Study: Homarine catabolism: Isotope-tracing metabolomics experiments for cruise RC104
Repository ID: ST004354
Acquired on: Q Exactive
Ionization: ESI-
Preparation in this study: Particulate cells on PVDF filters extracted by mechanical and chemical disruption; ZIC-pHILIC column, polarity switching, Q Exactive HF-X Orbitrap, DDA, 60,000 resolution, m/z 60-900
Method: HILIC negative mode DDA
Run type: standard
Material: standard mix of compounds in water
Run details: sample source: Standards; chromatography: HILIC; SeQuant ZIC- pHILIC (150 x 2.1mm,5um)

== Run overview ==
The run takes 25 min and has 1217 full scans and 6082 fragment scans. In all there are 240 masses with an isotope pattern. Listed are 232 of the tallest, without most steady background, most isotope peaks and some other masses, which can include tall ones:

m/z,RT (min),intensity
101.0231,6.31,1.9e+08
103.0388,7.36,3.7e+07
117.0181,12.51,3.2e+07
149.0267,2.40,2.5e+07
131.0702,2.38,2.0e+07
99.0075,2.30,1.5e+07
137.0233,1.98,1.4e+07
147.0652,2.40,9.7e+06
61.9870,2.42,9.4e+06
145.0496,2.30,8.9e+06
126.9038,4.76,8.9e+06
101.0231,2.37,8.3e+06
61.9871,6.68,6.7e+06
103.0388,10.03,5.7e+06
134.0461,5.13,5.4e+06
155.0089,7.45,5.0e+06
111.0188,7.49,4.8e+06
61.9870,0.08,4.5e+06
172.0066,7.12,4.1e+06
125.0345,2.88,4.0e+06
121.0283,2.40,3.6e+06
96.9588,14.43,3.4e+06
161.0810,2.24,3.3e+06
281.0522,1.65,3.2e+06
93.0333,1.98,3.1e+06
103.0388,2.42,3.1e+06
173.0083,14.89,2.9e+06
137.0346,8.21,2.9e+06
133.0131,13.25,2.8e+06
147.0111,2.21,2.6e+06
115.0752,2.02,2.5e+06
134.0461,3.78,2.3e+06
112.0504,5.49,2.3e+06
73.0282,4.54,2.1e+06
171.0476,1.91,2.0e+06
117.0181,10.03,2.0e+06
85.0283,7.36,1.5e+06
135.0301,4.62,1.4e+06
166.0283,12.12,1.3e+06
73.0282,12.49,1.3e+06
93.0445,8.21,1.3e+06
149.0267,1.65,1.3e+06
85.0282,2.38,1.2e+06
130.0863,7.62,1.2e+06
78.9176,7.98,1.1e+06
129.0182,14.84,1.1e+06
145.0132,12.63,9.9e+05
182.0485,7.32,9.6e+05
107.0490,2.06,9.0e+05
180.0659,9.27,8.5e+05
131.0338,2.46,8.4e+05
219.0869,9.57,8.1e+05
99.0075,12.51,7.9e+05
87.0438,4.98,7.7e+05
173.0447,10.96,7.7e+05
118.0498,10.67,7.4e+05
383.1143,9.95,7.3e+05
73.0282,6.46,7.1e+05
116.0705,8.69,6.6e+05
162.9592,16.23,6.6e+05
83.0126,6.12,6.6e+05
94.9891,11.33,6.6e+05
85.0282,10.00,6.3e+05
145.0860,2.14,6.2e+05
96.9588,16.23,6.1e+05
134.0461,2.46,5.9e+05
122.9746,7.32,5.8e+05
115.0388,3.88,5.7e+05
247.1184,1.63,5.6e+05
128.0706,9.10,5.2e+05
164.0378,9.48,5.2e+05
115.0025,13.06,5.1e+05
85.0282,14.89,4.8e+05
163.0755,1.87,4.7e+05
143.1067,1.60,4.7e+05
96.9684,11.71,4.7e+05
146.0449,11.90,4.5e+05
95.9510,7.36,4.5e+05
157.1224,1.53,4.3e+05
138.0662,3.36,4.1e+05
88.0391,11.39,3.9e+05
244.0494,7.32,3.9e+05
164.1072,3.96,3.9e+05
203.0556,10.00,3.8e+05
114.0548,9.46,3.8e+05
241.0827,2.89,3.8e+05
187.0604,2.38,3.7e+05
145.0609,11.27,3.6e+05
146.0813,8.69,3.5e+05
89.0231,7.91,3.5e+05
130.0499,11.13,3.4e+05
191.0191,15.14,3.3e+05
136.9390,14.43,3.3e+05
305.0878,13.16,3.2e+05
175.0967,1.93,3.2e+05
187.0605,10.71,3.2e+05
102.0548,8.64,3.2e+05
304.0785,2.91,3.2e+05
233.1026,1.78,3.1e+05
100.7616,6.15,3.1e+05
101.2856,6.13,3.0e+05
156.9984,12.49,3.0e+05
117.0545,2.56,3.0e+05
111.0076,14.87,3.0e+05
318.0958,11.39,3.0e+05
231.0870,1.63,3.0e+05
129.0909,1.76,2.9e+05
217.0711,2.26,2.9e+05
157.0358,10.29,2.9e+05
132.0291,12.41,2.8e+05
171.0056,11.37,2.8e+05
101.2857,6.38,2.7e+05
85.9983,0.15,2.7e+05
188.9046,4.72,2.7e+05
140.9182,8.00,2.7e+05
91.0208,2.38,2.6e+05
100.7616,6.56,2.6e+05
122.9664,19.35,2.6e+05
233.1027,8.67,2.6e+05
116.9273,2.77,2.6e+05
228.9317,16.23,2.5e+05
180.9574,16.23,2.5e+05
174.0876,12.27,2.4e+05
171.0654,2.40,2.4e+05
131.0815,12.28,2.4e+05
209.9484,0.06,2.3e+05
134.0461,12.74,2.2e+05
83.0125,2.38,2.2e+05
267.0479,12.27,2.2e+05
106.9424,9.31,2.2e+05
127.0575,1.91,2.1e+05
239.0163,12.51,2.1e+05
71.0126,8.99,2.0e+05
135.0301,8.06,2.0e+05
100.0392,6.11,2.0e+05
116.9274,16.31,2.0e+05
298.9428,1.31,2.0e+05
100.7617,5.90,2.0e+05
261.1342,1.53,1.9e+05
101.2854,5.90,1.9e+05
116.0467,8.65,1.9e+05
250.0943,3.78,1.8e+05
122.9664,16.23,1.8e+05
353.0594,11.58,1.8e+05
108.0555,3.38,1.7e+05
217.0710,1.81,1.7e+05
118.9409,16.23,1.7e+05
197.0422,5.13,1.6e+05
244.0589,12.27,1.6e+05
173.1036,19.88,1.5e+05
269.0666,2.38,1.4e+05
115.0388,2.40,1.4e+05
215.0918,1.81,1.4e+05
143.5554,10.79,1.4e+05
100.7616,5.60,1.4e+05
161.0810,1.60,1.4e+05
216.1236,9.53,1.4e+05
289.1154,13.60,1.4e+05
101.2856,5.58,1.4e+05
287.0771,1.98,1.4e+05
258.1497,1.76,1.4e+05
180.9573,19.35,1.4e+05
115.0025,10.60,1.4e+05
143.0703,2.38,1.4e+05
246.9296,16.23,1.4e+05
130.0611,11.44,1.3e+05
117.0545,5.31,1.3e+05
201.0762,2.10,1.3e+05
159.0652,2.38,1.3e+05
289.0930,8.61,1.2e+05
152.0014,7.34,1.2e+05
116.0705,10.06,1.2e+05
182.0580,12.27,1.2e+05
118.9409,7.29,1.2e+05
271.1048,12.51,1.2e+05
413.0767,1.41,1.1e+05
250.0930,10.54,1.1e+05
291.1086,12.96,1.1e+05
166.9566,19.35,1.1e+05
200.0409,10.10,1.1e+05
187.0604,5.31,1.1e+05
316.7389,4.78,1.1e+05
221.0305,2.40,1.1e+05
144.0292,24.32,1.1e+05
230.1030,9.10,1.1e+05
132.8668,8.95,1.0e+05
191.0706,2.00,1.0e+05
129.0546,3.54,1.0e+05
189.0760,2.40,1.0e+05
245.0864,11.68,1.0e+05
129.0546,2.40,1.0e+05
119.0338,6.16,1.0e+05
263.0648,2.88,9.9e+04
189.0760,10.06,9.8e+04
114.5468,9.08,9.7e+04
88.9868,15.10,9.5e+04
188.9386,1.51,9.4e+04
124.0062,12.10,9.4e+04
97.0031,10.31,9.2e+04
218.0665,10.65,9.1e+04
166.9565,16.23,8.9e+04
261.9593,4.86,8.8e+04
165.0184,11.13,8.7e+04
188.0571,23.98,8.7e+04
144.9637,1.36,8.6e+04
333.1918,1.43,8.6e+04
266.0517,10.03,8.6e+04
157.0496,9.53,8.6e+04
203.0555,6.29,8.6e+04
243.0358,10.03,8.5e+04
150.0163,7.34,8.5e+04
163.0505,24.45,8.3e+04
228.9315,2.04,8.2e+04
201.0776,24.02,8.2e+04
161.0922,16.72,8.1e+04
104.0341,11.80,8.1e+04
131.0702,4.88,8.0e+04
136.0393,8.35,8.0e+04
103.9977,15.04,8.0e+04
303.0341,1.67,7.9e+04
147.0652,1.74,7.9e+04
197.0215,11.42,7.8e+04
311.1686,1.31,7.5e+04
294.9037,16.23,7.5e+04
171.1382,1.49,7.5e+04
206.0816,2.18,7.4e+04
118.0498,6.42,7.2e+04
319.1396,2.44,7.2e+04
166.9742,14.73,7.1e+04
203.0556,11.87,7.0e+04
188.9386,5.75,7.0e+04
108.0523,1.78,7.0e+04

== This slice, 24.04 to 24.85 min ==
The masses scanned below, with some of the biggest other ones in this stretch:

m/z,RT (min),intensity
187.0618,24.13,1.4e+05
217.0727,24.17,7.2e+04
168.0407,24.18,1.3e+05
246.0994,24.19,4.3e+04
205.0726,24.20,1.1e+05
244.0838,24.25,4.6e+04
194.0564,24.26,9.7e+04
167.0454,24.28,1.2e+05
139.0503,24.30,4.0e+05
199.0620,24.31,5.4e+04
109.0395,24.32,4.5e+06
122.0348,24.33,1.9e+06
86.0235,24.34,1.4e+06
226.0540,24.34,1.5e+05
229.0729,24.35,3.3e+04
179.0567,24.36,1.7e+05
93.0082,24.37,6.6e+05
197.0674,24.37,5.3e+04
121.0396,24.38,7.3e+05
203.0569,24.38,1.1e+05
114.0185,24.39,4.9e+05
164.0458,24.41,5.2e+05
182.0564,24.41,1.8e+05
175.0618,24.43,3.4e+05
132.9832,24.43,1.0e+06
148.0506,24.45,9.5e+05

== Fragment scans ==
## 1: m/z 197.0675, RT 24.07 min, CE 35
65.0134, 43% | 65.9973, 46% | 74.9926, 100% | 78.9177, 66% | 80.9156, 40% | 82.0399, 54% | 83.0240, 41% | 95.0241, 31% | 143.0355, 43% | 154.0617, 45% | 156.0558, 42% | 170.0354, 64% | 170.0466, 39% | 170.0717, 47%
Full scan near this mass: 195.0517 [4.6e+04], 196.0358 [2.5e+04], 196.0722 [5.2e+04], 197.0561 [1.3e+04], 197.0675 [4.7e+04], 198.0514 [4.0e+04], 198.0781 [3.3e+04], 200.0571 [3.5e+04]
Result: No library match. Formula: undetermined. Losses from the precursor: HNCO to 154.0617, 3 H2O to 143.0355. Low-mass fragments fit 83.0240 C3H3N2O-.

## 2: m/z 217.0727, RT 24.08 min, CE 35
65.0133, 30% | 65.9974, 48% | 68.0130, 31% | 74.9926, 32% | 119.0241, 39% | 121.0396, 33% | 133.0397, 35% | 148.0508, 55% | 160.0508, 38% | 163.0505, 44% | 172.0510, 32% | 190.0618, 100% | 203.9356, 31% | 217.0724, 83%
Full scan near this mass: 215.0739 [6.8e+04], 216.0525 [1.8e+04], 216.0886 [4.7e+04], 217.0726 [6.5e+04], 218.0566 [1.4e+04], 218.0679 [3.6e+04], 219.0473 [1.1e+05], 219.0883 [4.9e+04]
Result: Ion formula probably C10H9N4O2-. May be an in-source fragment. (p = 0.78).
Peak assignments:
65.0133 C3HN2-
65.9974 C3NO-
68.0130 C3H2NO-
121.0396 C6H5N2O-
133.0397 C7H5N2O-
148.0508 C7H6N3O-
160.0508 C8H6N3O-
163.0505 C8H7N2O2-
172.0510 C9H6N3O-
190.0618 C9H8N3O2-
217.0724 C10H9N4O2- precursor

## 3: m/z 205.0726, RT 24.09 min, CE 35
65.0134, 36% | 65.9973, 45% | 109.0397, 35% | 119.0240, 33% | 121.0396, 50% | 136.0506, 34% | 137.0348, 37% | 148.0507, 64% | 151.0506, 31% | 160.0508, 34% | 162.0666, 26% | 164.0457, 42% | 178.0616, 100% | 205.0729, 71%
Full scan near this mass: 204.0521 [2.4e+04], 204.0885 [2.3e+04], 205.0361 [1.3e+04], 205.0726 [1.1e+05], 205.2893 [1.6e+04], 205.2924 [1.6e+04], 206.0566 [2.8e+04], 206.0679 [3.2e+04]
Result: Ion formula probably C9H9N4O2-. The call may need more than this one scan. (p = 0.78).
Peak assignments:
65.0134 C3HN2-
65.9973 C3NO-
109.0397 C5H5N2O-
121.0396 C6H5N2O-
136.0506 C6H6N3O-
137.0348 C6H5N2O2-
148.0507 C7H6N3O-
151.0506 C7H7N2O2-
160.0508 C8H6N3O-
162.0666 C8H8N3O-
164.0457 C7H6N3O2-
178.0616 C8H8N3O2-
205.0729 C9H9N4O2- precursor

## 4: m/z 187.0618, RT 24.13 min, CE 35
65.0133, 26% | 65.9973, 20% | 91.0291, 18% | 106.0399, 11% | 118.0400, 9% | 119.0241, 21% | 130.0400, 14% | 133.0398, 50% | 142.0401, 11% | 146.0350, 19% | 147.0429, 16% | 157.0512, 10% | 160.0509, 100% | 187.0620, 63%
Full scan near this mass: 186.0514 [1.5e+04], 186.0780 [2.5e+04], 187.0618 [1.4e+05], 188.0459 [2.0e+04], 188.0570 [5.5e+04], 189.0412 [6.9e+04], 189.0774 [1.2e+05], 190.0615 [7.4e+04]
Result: Ion formula probably C9H7N4O-. May be an in-source fragment. (p = 0.66).
Peak assignments:
65.0133 C3HN2-
65.9973 C3NO-
91.0291 C5H3N2-
106.0399 C5H4N3-
118.0400 C6H4N3-
130.0400 C7H4N3-
133.0398 C7H5N2O-
146.0350 C7H4N3O-
157.0512 C8H5N4-
160.0509 C8H6N3O-
187.0620 C9H7N4O- precursor

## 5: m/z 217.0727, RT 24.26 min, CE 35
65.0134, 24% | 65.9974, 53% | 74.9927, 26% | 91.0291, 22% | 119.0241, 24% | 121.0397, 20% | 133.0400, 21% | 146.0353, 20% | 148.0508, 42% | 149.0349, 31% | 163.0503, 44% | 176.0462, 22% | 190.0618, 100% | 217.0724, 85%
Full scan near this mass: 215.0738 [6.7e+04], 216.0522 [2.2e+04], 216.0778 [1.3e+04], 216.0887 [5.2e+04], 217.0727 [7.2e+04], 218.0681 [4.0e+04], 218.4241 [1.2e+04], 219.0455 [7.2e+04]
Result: Ion formula probably C10H9N4O2-. May be an in-source fragment. (p = 0.64).
Peak assignments:
65.0134 C3HN2-
65.9974 C3NO-
91.0291 C5H3N2-
121.0397 C6H5N2O-
133.0400 C7H5N2O-
146.0353 C7H4N3O-
148.0508 C7H6N3O-
149.0349 C7H5N2O2-
163.0503 C8H7N2O2-
176.0462 C8H6N3O2-
190.0618 C9H8N3O2-
217.0724 C10H9N4O2- precursor

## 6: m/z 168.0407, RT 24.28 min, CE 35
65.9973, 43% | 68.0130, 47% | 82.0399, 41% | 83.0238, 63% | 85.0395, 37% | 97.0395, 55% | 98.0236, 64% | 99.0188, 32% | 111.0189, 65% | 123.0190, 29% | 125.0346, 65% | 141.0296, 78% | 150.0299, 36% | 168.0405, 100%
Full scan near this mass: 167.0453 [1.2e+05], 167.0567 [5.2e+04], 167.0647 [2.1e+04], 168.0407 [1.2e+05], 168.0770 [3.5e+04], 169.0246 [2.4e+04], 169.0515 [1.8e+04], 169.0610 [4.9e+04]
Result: Ion formula probably C6H6N3O3-. (p = 0.85).
Peak assignments:
65.9973 C3NO-
68.0130 C3H2NO-
82.0399 C3H4N3-
83.0238 C3H3N2O-
85.0395 C3H5N2O-
97.0395 C4H5N2O-
98.0236 C4H4NO2-
99.0188 C3H3N2O2-
111.0189 C4H3N2O2-
123.0190 C5H3N2O2-
125.0346 C5H5N2O2-
141.0296 C5H5N2O3-
150.0299 C6H4N3O2-
168.0405 C6H6N3O3- precursor

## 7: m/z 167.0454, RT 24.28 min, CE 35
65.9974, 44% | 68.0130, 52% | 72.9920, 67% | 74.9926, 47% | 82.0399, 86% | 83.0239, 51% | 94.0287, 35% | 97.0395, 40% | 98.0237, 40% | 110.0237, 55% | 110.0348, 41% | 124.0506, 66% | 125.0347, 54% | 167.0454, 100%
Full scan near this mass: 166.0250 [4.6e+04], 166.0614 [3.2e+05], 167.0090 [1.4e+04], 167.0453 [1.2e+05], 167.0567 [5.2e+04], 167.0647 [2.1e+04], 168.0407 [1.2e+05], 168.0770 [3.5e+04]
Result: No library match. Formula: undetermined. Losses from the precursor: C2H2O to 125.0347. Low-mass fragments fit 110.0237 C5H4NO2-, 98.0237 C4H4NO2-, 97.0395 C4H5N2O-, 83.0239 C3H3N2O-, 72.9920 C2HO3-, 68.0130 C3H2NO-.

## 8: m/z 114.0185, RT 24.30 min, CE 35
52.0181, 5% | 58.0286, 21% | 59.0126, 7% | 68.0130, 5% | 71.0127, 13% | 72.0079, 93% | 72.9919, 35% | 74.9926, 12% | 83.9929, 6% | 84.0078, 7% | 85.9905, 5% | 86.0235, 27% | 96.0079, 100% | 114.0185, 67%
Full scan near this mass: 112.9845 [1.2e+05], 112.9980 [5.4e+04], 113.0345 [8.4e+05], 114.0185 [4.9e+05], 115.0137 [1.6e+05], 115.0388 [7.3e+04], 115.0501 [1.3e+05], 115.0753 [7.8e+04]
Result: Composition C4H4NO3-; not identified further. (p = 0.92).
Peak assignments:
52.0181 C3H2N-
58.0286 C2H4NO-
59.0126 C2H3O2-
68.0130 C3H2NO-
71.0127 C3H3O2-
72.0079 C2H2NO2-
72.9919 C2HO3-
84.0078 C3H2NO2-
86.0235 C3H4NO2-
96.0079 C4H2NO2-
114.0185 C4H4NO3- precursor

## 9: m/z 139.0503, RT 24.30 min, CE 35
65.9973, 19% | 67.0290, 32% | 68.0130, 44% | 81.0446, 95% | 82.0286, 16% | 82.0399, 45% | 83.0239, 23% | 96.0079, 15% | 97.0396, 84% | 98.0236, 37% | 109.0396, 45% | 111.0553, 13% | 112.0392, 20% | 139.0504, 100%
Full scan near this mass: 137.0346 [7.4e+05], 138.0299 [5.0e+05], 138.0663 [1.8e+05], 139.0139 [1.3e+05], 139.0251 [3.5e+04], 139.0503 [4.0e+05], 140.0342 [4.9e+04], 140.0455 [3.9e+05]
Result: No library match. Formula: undetermined. Losses from the precursor: HCN to 112.0392, CO to 111.0553, CH2O to 109.0396, C2H2O to 97.0396. Low-mass fragments fit 112.0392 C5H6NO2-, 111.0553 C5H7N2O-, 98.0236 C4H4NO2-, 97.0396 C4H5N2O-, 96.0079 C4H2NO2-, 83.0239 C3H3N2O-, 68.0130 C3H2NO-, 67.0290 C3H3N2-.

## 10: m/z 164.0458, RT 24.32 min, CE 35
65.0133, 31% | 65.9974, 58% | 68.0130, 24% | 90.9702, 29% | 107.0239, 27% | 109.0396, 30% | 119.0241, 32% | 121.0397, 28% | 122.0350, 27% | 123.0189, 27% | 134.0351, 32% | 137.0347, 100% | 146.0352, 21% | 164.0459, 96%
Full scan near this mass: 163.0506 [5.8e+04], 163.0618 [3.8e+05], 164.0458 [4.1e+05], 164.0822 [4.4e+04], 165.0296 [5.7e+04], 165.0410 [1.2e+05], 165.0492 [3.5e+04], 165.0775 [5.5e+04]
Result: The ion is best explained as C7H6N3O2-.
Peak assignments:
65.0133 C3HN2-
65.9974 C3NO-
68.0130 C3H2NO-
107.0239 C5H3N2O-
109.0396 C5H5N2O-
121.0397 C6H5N2O-
122.0350 C5H4N3O-
123.0189 C5H3N2O2-
134.0351 C6H4N3O-
137.0347 C6H5N2O2-
146.0352 C7H4N3O-
164.0459 C7H6N3O2- precursor

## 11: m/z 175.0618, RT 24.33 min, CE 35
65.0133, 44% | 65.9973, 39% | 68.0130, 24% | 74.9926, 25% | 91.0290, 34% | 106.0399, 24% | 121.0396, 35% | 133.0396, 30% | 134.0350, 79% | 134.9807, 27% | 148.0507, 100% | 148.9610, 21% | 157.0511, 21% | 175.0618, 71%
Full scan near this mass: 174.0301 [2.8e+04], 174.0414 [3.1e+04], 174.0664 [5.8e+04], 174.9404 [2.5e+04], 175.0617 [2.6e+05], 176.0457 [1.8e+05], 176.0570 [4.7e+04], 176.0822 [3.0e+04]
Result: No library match. Tentative formulas, best first: C8H7N4O-, score 0.79. Assuming C8H7N4O-: peaks explained: 157.0511 C8H5N4-, 148.0507 C7H6N3O-, 134.0350 C6H4N3O-, 133.0396 C7H5N2O-, 121.0396 C6H5N2O-, 106.0399 C5H4N3-, 91.0290 C5H3N2-, 68.0130 C3H2NO-, 65.9973 C3NO-, 65.0133 C3HN2-. Losses from the precursor: H2O to 157.0511, HCN to 148.0507.

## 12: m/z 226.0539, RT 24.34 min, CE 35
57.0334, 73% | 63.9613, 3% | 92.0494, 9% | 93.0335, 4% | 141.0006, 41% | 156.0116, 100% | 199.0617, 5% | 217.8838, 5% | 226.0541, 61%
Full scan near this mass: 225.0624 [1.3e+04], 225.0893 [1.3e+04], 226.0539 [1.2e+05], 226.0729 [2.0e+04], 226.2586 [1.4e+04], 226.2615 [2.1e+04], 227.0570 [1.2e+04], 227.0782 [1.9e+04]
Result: [M-H]- of C10H13NO3S; best candidate, uncertain: N-(3-oxobutyl)benzenesulfonamide, CC(=O)CCNS(=O)(=O)c1ccccc1. (p = 0.54). Likely class: Benzene and substituted derivatives.
Peak assignments:
57.0334 C3H5O-
92.0494 C6H6N-
93.0335 C6H5O-
141.0006 C6H5O2S-
156.0116 C6H6NO2S-
226.0541 C10H12NO3S- precursor
Candidates for C10H13NO3S [M-H]-, with the chance of each:
0.54 N-(3-oxobutyl)benzenesulfonamide, CC(=O)CCNS(=O)(=O)c1ccccc1
0.03 CC(C=O)CNS(=O)(=O)c1ccccc1 (in silico)
0.43 not listed

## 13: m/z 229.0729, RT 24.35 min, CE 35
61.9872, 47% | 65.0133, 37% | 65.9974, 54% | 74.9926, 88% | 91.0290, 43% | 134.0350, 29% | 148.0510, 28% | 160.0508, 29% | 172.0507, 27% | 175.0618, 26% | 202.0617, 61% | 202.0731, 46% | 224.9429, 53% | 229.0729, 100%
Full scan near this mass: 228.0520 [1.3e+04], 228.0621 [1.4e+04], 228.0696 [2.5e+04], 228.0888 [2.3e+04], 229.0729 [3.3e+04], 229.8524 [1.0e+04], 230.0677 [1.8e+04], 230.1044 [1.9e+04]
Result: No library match. Formula: undetermined. Losses from the precursor: HCN to 202.0617.

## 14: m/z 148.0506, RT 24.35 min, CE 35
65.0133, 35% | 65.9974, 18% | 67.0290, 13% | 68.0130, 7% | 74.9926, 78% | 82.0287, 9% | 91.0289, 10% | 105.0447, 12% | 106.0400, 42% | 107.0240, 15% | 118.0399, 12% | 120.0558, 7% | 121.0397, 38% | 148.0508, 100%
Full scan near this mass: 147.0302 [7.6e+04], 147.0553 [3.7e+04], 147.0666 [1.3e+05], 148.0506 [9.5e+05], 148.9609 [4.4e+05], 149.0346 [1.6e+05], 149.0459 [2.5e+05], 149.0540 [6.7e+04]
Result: Ion formula probably C7H6N3O-. The call may need more than this one scan. (p = 0.63).
Peak assignments:
65.0133 C3HN2-
65.9974 C3NO-
67.0290 C3H3N2-
68.0130 C3H2NO-
82.0287 C4H4NO-
91.0289 C5H3N2-
105.0447 C6H5N2-
106.0400 C5H4N3-
107.0240 C5H3N2O-
118.0399 C6H4N3-
120.0558 C6H6N3-
121.0397 C6H5N2O-
148.0508 C7H6N3O- precursor

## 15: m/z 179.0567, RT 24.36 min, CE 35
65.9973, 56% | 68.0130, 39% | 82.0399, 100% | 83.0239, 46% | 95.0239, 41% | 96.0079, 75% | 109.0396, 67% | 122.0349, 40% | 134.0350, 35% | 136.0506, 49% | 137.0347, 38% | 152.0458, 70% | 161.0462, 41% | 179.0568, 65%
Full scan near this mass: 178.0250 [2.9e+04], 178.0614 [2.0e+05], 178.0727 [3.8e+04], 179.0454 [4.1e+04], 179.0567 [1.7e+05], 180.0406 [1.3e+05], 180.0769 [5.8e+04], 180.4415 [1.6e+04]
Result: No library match. Tentative formulas, best first: C7H7N4O2-, score 0.57. Assuming C7H7N4O2-: assigned product ions: 161.0462 C7H5N4O-, 152.0458 C6H6N3O2-, 137.0347 C6H5N2O2-, 136.0506 C6H6N3O-, 134.0350 C6H4N3O-, 122.0349 C5H4N3O-, 109.0396 C5H5N2O-, 96.0079 C4H2NO2-, 95.0239 C4H3N2O-, 83.0239 C3H3N2O-, 82.0399 C3H4N3-, 68.0130 C3H2NO-, 65.9973 C3NO-. Losses from the precursor: HCN to 152.0458, HNCO to 136.0506, CH3NO to 134.0350.

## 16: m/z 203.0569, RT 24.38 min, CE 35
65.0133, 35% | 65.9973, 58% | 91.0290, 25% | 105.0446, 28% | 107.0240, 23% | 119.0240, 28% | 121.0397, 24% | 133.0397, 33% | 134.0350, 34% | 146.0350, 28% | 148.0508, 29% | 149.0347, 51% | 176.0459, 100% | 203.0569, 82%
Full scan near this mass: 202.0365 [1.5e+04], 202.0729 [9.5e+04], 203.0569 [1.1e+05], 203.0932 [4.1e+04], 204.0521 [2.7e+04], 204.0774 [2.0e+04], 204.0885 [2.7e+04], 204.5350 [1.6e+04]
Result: Level 4: C9H7N4O2-.
Peak assignments:
65.0133 C3HN2-
65.9973 C3NO-
91.0290 C5H3N2-
105.0446 C6H5N2-
107.0240 C5H3N2O-
121.0397 C6H5N2O-
133.0397 C7H5N2O-
134.0350 C6H4N3O-
146.0350 C7H4N3O-
148.0508 C7H6N3O-
149.0347 C7H5N2O2-
176.0459 C8H6N3O2-
203.0569 C9H7N4O2- precursor

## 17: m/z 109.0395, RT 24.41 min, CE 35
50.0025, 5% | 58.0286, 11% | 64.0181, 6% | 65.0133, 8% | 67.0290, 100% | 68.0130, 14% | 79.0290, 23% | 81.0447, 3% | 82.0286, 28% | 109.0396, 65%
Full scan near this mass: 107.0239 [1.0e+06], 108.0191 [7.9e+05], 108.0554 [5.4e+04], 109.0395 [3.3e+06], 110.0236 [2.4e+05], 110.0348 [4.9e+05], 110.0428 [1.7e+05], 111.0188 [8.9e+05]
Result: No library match. Formula: undetermined. Losses from the precursor: HCN to 82.0286, CH2O to 79.0290, C2H2O to 67.0290. Low-mass fragments fit 68.0130 C3H2NO-, 67.0290 C3H3N2-.

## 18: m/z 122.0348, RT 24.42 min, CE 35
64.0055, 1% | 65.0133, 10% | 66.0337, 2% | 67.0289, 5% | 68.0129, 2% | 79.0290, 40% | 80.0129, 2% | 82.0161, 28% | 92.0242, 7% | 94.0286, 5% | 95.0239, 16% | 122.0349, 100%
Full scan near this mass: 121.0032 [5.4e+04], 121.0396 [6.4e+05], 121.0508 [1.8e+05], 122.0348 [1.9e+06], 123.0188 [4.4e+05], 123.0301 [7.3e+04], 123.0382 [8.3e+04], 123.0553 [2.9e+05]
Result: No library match. Tentative formulas, best first: C5H4N3O-, score 0.87. The first would be C5H5N3O as [M-H]-. Assuming C5H4N3O-: fragments: 95.0239 C4H3N2O-, 92.0242 C4H2N3-, 80.0129 C4H2NO-, 79.0290 C4H3N2-, 67.0289 C3H3N2-, 66.0337 C4H4N-, 65.0133 C3HN2-. Losses from the precursor: HCN to 95.0239, CH2O to 92.0242, HNCO to 79.0290.

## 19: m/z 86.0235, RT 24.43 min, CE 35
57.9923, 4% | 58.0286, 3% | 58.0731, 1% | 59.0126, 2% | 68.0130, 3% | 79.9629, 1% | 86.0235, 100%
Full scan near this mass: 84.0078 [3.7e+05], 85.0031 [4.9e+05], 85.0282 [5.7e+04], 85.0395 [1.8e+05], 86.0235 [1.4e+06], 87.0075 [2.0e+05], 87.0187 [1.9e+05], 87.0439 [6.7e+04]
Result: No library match. Formula: undetermined. Losses from the precursor: H2O to 68.0130, HCN to 59.0126, CO to 58.0286, C2H4 to 57.9923. Low-mass fragments fit 68.0130 C3H2NO-, 59.0126 C2H3O2-, 58.0286 C2H4NO-.

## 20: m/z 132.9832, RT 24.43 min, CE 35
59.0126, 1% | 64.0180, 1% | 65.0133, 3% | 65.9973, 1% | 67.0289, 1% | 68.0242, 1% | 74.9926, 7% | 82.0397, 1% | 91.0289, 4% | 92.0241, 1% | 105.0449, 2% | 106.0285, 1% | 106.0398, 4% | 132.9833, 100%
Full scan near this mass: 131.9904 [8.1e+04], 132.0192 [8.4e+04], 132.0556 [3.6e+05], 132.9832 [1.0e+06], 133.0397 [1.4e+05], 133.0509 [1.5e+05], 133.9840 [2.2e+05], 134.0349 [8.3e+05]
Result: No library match. Formula: undetermined. Low-mass fragments fit 59.0126 C2H3O2-.

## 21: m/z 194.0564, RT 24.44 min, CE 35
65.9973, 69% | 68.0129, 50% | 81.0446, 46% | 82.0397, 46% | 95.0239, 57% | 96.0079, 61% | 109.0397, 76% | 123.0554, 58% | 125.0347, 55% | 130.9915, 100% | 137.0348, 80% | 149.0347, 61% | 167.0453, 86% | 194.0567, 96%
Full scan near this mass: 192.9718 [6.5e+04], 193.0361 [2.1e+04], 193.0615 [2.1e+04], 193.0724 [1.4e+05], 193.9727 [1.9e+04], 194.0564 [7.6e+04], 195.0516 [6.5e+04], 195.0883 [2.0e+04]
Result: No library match. Formula: undetermined. Losses from the precursor: HCN to 167.0453, CH3NO to 149.0347. Low-mass fragments fit 68.0129 C3H2NO-.

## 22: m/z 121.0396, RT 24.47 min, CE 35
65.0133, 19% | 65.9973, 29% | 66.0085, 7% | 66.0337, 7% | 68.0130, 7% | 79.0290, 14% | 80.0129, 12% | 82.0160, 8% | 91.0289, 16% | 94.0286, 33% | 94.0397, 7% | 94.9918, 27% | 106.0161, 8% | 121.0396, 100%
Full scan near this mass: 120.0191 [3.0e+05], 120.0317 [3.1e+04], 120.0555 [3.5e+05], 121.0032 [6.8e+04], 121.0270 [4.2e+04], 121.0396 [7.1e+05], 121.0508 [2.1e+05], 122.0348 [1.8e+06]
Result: Ion formula probably C6H5N2O-. May be an in-source fragment. (p = 0.83).
Peak assignments:
65.0133 C3HN2-
65.9973 C3NO-
66.0337 C4H4N-
68.0130 C3H2NO-
79.0290 C4H3N2-
80.0129 C4H2NO-
91.0289 C5H3N2-
94.0286 C5H4NO-
121.0396 C6H5N2O- precursor

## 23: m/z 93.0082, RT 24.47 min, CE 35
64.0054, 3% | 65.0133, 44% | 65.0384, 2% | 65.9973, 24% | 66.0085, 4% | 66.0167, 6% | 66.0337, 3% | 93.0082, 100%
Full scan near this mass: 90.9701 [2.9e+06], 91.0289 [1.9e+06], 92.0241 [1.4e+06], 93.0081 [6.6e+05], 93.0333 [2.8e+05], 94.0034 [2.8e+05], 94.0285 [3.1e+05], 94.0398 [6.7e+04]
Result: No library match. Formula: undetermined. Losses from the precursor: HCN to 65.9973, CO to 65.0133.

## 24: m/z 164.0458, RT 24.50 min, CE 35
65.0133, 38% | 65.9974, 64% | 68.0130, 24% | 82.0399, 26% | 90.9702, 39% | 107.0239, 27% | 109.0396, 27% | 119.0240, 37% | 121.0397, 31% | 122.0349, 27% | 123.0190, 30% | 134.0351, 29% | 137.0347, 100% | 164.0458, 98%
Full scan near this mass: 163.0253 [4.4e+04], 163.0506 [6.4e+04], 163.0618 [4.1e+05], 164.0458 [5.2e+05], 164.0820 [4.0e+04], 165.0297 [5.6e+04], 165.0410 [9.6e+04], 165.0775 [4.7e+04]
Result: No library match. Formula: undetermined. Losses from the precursor: HCN to 137.0347, CH2O to 134.0351, HNCO to 121.0397, CH3NO to 119.0240. Low-mass fragments fit 68.0130 C3H2NO-.

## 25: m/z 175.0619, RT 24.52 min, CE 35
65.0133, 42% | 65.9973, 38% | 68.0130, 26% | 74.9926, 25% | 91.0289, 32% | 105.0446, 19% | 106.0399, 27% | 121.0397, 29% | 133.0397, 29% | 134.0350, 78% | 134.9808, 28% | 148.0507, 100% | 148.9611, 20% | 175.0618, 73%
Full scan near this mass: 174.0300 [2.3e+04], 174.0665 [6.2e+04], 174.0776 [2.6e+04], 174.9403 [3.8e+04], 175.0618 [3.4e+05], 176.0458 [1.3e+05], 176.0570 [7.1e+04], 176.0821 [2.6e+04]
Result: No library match. Tentative formulas, best first: C8H7N4O-, score 0.59. Assuming C8H7N4O-: fragment formulas: 148.0507 C7H6N3O-, 134.0350 C6H4N3O-, 133.0397 C7H5N2O-, 121.0397 C6H5N2O-, 106.0399 C5H4N3-, 105.0446 C6H5N2-, 91.0289 C5H3N2-, 68.0130 C3H2NO-, 65.9973 C3NO-, 65.0133 C3HN2-. Losses from the precursor: HCN to 148.0507.

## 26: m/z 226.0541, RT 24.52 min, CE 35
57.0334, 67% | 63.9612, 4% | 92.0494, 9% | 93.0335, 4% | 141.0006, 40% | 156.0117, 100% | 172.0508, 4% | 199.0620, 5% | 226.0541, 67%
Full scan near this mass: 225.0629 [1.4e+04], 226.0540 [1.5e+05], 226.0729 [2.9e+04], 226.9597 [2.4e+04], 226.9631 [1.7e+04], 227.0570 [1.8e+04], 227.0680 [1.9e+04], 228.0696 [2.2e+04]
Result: [M-H]- of C10H13NO3S; best candidate, uncertain: N-(3-oxobutyl)benzenesulfonamide, CC(=O)CCNS(=O)(=O)c1ccccc1. (p = 0.54). Likely class: Benzene and substituted derivatives.
Peak assignments:
57.0334 C3H5O-
92.0494 C6H6N-
93.0335 C6H5O-
141.0006 C6H5O2S-
156.0117 C6H6NO2S-
226.0541 C10H12NO3S- precursor
Candidates for C10H13NO3S [M-H]-, with the chance of each:
0.54 N-(3-oxobutyl)benzenesulfonamide, CC(=O)CCNS(=O)(=O)c1ccccc1
0.03 CC(C=O)CNS(=O)(=O)c1ccccc1 (in silico)
0.43 not listed

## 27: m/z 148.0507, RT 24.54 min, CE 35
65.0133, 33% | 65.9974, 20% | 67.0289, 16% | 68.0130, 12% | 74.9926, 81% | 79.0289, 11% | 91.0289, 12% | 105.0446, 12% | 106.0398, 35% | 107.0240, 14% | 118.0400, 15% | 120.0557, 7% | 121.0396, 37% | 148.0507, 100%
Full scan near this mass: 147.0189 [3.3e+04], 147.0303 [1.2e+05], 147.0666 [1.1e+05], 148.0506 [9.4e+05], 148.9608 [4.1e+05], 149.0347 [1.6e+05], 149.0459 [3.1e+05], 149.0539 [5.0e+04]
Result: Ion formula probably C7H6N3O-. May be an in-source fragment. (p = 0.77).
Peak assignments:
65.0133 C3HN2-
65.9974 C3NO-
67.0289 C3H3N2-
68.0130 C3H2NO-
79.0289 C4H3N2-
91.0289 C5H3N2-
105.0446 C6H5N2-
106.0398 C5H4N3-
107.0240 C5H3N2O-
118.0400 C6H4N3-
120.0557 C6H6N3-
121.0396 C6H5N2O-
148.0507 C7H6N3O- precursor

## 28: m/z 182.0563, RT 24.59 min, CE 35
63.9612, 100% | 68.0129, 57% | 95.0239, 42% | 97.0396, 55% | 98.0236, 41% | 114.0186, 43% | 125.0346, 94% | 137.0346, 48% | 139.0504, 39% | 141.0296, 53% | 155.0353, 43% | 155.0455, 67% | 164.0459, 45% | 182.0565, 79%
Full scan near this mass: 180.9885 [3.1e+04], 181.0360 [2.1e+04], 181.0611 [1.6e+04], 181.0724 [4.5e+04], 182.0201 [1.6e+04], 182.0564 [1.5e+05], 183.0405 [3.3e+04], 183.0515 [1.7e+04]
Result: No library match. Formula: undetermined. Losses from the precursor: HNCO to 139.0504, CH3NO to 137.0346. Low-mass fragments fit 114.0186 C4H4NO3-, 98.0236 C4H4NO2-, 97.0396 C4H5N2O-, 68.0129 C3H2NO-.

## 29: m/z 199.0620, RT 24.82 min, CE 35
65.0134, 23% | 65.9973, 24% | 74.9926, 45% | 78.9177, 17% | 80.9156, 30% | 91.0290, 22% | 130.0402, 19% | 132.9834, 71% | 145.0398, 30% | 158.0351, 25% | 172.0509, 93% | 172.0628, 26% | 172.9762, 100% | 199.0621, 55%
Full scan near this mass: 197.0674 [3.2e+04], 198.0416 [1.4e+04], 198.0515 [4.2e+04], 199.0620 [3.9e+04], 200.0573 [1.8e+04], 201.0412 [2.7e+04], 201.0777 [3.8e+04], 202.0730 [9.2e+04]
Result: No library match. Formula: undetermined. Losses from the precursor: HCN to 172.0509.

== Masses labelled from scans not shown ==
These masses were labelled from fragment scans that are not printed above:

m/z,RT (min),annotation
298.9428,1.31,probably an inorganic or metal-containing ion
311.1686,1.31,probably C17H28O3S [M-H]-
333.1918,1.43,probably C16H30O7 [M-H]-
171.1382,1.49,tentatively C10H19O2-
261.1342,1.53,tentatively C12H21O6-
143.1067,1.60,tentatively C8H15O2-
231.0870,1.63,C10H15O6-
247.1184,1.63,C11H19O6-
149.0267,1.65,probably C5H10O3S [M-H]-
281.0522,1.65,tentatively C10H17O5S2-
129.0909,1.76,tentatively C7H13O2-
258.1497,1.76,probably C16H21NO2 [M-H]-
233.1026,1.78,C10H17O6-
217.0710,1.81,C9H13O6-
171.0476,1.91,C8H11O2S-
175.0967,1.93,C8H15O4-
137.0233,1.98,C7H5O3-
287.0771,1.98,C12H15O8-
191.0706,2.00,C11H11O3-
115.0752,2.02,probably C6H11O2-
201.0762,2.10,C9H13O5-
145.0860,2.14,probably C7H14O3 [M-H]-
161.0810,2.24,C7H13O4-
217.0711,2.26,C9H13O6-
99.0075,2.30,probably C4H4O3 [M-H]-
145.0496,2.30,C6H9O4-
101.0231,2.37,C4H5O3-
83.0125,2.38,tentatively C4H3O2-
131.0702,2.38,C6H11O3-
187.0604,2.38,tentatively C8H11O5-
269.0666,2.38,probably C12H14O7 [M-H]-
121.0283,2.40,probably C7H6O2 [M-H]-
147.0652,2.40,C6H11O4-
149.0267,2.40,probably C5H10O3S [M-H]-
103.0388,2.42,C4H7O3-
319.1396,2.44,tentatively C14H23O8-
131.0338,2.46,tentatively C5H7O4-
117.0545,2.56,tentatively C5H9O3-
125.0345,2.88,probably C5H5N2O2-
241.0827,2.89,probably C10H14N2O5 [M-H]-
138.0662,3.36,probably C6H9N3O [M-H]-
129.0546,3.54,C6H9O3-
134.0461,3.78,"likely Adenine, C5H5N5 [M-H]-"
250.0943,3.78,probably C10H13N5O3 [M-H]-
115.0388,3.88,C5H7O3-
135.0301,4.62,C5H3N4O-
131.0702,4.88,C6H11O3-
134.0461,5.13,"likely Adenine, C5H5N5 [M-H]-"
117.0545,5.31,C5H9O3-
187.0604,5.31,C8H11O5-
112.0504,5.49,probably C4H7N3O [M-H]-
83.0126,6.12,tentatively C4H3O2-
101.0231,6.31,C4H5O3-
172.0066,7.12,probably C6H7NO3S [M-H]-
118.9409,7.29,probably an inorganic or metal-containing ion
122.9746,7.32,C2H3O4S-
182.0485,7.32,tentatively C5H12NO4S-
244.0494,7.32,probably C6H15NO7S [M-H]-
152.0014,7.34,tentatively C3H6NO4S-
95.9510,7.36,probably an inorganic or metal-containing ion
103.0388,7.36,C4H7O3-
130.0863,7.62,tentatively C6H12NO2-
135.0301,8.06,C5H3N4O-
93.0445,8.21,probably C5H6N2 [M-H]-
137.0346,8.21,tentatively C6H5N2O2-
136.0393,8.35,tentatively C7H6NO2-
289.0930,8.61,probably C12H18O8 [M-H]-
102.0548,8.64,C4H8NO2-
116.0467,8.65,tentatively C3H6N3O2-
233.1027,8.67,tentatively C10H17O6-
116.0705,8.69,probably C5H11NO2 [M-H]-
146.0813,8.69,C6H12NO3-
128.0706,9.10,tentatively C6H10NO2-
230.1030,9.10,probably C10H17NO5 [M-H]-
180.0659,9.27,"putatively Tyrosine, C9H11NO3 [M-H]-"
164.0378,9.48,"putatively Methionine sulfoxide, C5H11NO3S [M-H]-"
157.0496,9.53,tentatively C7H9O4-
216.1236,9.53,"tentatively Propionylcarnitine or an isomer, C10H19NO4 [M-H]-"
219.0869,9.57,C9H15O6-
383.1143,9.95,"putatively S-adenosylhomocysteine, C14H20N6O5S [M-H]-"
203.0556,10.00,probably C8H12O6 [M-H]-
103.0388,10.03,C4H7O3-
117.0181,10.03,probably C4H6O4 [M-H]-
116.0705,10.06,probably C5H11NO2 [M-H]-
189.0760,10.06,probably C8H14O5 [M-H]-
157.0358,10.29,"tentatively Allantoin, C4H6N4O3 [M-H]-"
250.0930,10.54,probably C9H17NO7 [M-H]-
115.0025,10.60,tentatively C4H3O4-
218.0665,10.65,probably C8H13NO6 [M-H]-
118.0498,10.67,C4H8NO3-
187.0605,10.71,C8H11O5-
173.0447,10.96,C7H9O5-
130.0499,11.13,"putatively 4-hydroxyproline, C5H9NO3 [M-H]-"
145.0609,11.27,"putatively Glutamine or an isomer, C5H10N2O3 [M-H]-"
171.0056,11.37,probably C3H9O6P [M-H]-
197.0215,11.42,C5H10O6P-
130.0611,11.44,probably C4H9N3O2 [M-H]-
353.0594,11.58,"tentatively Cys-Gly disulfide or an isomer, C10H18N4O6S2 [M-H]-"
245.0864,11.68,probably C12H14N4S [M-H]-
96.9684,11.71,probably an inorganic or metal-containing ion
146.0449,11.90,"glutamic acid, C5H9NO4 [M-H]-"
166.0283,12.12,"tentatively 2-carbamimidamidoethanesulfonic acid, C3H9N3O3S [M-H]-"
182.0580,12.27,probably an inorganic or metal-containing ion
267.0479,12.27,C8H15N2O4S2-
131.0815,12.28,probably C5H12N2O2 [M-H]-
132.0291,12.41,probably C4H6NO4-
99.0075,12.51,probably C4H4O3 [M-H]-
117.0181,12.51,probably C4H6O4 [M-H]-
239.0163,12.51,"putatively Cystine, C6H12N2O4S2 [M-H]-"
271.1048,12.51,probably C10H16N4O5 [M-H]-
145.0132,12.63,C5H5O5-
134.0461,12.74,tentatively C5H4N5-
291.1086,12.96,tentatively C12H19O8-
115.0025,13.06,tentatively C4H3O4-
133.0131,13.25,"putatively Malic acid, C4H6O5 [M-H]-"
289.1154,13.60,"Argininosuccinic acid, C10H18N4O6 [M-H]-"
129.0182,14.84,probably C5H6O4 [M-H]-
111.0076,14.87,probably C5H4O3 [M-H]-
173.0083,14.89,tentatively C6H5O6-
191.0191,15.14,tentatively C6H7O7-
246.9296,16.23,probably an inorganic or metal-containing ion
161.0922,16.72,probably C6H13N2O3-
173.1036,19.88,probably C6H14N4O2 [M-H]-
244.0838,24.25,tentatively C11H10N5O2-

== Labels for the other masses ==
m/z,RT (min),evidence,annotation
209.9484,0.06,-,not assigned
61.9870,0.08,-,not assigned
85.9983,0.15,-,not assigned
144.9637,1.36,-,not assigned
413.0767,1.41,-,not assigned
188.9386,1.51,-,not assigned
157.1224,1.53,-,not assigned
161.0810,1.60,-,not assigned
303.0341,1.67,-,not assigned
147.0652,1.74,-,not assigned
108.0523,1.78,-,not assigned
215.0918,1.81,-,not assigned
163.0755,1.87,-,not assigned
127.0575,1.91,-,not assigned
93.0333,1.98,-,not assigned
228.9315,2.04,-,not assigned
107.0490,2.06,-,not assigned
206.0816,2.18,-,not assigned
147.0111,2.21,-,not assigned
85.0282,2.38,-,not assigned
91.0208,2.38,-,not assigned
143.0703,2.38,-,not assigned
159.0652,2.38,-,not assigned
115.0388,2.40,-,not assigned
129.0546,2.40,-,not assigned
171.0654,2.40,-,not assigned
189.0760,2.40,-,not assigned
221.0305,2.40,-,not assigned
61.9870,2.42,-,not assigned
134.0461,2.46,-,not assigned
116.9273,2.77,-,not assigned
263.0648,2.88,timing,probably [M+Na-2H]- of the molecule that gives 241.0827 (C10H14N2O5)
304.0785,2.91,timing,probably [M+NO3]- of the molecule that gives 241.0827 (C10H14N2O5)
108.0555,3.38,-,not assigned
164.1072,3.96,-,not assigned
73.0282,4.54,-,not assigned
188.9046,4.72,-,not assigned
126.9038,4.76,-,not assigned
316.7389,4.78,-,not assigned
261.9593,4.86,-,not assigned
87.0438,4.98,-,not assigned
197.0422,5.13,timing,probably [M+NO3]- of the molecule that gives 134.0461 (likely Adenine)
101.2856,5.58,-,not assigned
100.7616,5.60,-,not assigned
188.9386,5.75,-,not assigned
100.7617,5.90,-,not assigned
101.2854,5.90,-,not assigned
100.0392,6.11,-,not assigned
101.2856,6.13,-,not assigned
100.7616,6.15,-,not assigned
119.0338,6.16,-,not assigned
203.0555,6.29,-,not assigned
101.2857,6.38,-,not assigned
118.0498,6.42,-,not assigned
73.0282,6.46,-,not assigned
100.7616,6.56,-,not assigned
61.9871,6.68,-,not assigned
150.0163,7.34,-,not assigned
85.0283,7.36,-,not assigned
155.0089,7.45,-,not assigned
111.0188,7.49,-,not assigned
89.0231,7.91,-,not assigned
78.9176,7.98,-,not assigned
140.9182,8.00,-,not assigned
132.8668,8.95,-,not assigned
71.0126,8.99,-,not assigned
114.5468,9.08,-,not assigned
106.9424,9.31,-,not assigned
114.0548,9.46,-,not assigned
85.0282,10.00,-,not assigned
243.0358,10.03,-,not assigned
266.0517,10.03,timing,probably [M+NO3]- of the molecule that gives 203.0556 (C8H12O6)
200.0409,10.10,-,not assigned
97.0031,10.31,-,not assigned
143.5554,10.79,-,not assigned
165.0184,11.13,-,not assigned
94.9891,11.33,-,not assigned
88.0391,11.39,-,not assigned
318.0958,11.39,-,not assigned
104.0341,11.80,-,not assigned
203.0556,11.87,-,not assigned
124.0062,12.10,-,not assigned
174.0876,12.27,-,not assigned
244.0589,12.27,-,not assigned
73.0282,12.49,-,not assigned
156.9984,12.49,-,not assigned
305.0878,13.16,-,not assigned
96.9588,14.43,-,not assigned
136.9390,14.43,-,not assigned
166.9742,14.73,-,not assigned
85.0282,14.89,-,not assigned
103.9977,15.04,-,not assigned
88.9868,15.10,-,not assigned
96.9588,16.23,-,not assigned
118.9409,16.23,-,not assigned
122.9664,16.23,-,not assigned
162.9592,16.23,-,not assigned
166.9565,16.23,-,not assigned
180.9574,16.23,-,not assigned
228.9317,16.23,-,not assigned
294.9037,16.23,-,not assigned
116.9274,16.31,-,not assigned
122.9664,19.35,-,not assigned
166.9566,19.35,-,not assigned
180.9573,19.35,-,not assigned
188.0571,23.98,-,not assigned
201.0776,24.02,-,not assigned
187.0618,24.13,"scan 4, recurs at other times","tentatively C9H7N4O- (perhaps background, or a peak's tail)"
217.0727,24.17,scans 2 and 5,tentatively C10H9N4O2-
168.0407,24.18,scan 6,tentatively C6H6N3O3-
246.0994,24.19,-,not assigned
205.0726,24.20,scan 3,tentatively C9H9N4O2-
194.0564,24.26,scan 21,not assigned
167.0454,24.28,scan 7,not assigned
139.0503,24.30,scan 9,not assigned
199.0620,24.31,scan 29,not assigned
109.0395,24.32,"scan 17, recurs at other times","not assigned (perhaps background, or a peak's tail)"
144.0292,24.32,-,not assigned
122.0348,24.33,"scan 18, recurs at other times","not assigned (perhaps background, or a peak's tail)"
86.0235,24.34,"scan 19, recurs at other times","not assigned (perhaps background, or a peak's tail)"
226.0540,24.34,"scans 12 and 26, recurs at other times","tentatively N-(3-oxobutyl)benzenesulfonamide, C10H13NO3S [M-H]- (perhaps background, or a peak's tail)"
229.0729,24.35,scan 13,not assigned
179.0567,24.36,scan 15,not assigned
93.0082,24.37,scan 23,not assigned
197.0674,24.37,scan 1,not assigned
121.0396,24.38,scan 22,tentatively C6H5N2O-
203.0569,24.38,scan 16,C9H7N4O2-
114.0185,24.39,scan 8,C4H4NO3-
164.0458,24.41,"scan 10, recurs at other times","C7H6N3O2- (perhaps background, or a peak's tail)"
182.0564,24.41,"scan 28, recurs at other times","not assigned (perhaps background, or a peak's tail)"
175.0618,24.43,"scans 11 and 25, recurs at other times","not assigned (perhaps background, or a peak's tail)"
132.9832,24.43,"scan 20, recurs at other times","not assigned (perhaps background, or a peak's tail)"
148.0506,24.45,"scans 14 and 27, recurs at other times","tentatively C7H6N3O- (perhaps background, or a peak's tail)"
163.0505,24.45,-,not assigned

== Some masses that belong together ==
- At 2.89 min, 3 masses probably come from one molecule, C10H14N2O5: 241.0827 [M-H]-, 304.0785 [M+NO3]- and 263.0648 [M+Na-2H]-.
- At 5.13 min, 2 masses probably come from one molecule, likely Adenine (C5H5N5): 134.0461 [M-H]- and 197.0422 [M+NO3]-.
- At 10.00 min, 2 masses probably come from one molecule, C8H12O6: 203.0556 [M-H]- and 266.0517 [M+NO3]-.